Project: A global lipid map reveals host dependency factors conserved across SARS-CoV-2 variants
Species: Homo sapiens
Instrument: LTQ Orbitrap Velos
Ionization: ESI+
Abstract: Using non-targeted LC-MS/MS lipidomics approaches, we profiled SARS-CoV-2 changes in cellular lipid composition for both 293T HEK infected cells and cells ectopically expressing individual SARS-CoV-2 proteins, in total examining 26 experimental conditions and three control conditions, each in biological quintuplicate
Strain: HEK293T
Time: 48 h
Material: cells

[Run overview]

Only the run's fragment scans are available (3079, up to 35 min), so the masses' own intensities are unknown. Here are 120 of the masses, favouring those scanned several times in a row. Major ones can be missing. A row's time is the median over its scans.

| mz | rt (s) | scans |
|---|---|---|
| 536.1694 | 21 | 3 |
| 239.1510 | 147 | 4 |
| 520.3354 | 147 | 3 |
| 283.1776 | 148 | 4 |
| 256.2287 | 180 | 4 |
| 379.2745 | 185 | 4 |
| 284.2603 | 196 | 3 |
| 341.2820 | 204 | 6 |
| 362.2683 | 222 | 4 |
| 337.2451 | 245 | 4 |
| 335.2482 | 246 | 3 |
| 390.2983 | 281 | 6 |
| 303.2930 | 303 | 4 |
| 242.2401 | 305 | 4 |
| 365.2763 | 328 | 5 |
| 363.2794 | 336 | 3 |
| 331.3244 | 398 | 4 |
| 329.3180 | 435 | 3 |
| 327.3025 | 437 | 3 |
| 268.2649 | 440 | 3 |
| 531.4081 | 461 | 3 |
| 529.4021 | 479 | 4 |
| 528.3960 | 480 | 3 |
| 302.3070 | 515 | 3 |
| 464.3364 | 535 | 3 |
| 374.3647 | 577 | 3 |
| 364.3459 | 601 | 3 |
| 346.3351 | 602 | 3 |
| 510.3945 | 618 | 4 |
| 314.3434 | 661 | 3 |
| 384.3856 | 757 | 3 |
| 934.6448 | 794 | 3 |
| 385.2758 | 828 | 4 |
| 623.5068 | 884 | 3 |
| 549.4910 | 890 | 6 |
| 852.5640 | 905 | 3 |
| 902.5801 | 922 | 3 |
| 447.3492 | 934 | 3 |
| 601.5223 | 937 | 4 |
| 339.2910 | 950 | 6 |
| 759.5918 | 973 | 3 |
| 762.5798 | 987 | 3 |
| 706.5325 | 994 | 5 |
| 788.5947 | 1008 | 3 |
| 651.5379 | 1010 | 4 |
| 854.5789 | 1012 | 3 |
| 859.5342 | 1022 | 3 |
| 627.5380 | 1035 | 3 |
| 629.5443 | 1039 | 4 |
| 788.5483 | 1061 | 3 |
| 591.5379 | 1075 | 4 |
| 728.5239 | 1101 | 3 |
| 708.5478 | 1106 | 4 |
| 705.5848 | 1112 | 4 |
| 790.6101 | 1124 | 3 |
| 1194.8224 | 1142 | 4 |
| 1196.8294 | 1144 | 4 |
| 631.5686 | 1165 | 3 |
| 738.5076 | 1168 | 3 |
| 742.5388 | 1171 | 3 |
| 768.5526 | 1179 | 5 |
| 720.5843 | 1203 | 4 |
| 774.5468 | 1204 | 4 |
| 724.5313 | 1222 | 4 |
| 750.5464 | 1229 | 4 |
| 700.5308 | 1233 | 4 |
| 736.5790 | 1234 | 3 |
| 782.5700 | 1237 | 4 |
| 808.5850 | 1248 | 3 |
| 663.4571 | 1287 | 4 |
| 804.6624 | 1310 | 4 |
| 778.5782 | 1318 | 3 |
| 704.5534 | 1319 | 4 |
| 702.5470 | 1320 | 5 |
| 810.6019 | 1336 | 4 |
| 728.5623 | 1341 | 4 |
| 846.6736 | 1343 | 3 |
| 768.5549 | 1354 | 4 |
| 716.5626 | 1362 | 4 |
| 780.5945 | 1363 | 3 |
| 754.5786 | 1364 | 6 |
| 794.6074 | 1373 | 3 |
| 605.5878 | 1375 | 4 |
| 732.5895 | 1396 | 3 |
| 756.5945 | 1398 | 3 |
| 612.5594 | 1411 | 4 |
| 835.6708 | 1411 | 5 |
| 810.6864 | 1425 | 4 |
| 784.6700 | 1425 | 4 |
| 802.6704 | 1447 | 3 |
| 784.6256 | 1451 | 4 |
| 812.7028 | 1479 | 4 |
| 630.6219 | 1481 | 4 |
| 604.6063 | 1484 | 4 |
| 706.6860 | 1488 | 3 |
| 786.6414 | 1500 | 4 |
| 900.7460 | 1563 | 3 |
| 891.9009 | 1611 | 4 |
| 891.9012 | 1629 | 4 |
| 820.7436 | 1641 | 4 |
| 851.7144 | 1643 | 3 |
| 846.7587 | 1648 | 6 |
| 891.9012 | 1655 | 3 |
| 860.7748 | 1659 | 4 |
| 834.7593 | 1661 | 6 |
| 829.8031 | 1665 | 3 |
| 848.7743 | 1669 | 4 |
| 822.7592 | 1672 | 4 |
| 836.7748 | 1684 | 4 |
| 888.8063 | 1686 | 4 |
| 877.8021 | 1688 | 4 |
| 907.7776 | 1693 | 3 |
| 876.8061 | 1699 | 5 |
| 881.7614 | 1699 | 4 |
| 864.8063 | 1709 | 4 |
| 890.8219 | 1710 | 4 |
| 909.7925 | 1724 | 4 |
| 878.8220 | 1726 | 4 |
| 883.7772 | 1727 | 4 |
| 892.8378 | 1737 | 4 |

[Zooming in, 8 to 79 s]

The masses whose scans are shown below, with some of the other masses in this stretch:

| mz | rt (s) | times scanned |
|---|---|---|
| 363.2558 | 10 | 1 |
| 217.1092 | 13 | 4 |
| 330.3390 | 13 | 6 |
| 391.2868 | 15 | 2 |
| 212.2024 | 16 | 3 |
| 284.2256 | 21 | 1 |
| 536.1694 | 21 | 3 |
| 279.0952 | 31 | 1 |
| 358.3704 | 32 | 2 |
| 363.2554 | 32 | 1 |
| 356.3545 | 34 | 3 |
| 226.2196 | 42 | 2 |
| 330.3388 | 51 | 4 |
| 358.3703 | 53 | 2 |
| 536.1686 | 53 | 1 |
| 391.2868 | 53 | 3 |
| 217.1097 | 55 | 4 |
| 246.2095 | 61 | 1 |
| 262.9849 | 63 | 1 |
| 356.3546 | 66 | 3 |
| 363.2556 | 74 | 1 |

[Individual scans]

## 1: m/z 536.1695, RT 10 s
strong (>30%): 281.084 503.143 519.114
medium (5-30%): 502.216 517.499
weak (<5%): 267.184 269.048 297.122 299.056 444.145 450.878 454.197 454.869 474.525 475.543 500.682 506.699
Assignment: Likely siloxane background ion. This scan alone may not settle the call.

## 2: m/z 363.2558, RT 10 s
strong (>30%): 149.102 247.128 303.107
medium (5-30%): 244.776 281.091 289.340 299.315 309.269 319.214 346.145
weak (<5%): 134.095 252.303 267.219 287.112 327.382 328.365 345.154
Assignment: Ion formula probably C22H35O4+. This scan alone may not settle the call. Some main peaks are unassigned, so the spectrum may be mixed.

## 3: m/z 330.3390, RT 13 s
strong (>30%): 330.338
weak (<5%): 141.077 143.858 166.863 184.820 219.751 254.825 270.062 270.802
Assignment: Ion formula probably C20H44NO2+. This scan alone may not settle the call.

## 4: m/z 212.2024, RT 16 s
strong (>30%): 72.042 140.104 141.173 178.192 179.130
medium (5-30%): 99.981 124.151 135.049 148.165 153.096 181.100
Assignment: Ion formula probably C13H26NO+. This scan alone may not settle the call. Some main peaks are unassigned, so the spectrum may be mixed.

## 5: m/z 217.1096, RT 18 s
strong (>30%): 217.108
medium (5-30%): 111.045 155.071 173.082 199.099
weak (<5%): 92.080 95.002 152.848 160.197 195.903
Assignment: Neutral losses: H2O to 199.099. Fragments with one fitting formula: 173.082 C8H13O4+, 155.071 C8H11O3+, 111.045 C6H7O2+.

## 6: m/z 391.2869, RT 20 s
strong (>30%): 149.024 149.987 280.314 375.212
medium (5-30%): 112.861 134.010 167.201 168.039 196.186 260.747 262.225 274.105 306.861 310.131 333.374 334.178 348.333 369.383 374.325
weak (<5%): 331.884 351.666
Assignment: Ion formula probably C24H39O4+. This scan alone may not settle the call. Some main peaks are unassigned, so the spectrum may be mixed.

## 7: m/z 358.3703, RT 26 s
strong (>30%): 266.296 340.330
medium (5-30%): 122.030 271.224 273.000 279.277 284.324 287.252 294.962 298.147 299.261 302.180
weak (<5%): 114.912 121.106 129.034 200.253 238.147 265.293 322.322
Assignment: Ion formula probably C22H48NO2+. This scan alone may not settle the call. Some main peaks are unassigned, so the spectrum may be mixed.

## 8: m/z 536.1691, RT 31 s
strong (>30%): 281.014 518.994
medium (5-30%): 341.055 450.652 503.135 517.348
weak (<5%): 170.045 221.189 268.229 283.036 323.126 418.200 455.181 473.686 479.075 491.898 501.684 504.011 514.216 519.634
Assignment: Likely siloxane background ion. This scan alone may not settle the call.

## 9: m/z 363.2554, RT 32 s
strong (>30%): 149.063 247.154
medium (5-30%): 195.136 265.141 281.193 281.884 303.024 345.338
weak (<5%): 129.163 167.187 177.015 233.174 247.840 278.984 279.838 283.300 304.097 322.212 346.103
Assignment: Ion formula probably C22H35O4+. This scan alone may not settle the call. Some main peaks are unassigned, so the spectrum may be mixed.

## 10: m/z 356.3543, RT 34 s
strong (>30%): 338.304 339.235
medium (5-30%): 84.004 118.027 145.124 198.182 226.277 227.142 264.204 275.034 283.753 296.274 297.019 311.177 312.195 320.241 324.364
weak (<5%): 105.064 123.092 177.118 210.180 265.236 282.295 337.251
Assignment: The ion is C22H46NO2+. Some main peaks are unassigned, so the spectrum may be mixed.

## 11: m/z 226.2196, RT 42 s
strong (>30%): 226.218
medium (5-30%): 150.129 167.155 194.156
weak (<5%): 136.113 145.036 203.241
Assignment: No annotation.

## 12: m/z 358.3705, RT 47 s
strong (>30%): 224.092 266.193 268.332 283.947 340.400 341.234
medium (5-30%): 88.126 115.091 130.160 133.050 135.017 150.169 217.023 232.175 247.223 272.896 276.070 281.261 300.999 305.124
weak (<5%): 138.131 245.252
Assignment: Ion formula probably C22H48NO2+. This scan alone may not settle the call. Some main peaks are unassigned, so the spectrum may be mixed.

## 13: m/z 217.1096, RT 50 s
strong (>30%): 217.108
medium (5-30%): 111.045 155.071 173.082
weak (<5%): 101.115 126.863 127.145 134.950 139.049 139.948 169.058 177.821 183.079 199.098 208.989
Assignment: Fragments with one fitting formula: 173.082 C8H13O4+, 155.071 C8H11O3+, 111.045 C6H7O2+.

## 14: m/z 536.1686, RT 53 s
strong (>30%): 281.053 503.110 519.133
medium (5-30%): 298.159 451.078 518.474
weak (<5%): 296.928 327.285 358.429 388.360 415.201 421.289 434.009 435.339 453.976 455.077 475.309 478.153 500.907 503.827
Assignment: Likely siloxane background ion. This scan alone may not settle the call.

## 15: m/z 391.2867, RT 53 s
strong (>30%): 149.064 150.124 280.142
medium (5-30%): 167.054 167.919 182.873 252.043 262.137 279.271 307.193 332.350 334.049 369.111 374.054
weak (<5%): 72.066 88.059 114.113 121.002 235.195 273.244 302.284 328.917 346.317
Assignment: Ion formula probably C24H39O4+. This scan alone may not settle the call. Some main peaks are unassigned, so the spectrum may be mixed.

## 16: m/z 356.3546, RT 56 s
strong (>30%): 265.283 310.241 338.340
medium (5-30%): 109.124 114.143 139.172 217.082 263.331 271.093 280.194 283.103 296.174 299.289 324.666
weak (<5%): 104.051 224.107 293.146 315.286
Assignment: Ion formula probably C22H46NO2+. This scan alone may not settle the call. Some main peaks are unassigned, so the spectrum may be mixed.

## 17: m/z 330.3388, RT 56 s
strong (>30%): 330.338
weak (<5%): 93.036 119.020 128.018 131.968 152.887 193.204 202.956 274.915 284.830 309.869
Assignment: Ion formula probably C20H44NO2+. This scan alone may not settle the call.

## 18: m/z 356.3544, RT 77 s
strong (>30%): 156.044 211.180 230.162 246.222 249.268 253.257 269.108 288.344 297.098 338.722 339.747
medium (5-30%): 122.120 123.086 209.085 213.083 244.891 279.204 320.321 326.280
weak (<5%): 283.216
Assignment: Ion formula probably C22H46NO2+. Some main peaks are unassigned, so the spectrum may be mixed.

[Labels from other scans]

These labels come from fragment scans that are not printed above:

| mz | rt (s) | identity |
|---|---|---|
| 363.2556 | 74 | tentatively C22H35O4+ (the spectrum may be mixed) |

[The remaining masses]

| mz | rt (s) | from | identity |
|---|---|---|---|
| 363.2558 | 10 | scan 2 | tentatively C22H35O4+ (the spectrum may be mixed) |
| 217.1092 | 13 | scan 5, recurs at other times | unlabelled (perhaps background, or a peak's tail) |
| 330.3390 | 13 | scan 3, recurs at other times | tentatively C20H44NO2+ (perhaps background, or a peak's tail) |
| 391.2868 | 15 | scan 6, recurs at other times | tentatively C24H39O4+ (the spectrum may be mixed) (perhaps background, or a peak's tail) |
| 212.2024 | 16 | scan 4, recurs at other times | tentatively C13H26NO+ (the spectrum may be mixed) (perhaps background, or a peak's tail) |
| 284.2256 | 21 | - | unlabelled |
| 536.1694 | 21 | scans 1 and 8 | probably a siloxane background ion |
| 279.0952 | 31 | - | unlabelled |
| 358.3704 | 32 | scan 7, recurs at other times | tentatively C22H48NO2+ (the spectrum may be mixed) (perhaps background, or a peak's tail) |
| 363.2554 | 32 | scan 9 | tentatively C22H35O4+ (the spectrum may be mixed) |
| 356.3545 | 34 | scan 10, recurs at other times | probably C22H46NO2+ (the spectrum may be mixed) (perhaps background, or a peak's tail) |
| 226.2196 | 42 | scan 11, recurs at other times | unlabelled (perhaps background, or a peak's tail) |
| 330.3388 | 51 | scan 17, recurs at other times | tentatively C20H44NO2+ (perhaps background, or a peak's tail) |
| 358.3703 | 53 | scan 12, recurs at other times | tentatively C22H48NO2+ (the spectrum may be mixed) (perhaps background, or a peak's tail) |
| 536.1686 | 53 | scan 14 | probably a siloxane background ion |
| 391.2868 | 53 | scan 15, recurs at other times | tentatively C24H39O4+ (the spectrum may be mixed) (perhaps background, or a peak's tail) |
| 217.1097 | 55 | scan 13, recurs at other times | unlabelled (perhaps background, or a peak's tail) |
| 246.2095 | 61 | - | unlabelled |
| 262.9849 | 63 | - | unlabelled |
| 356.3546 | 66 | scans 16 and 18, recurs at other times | tentatively C22H46NO2+ (the spectrum may be mixed) (perhaps background, or a peak's tail) |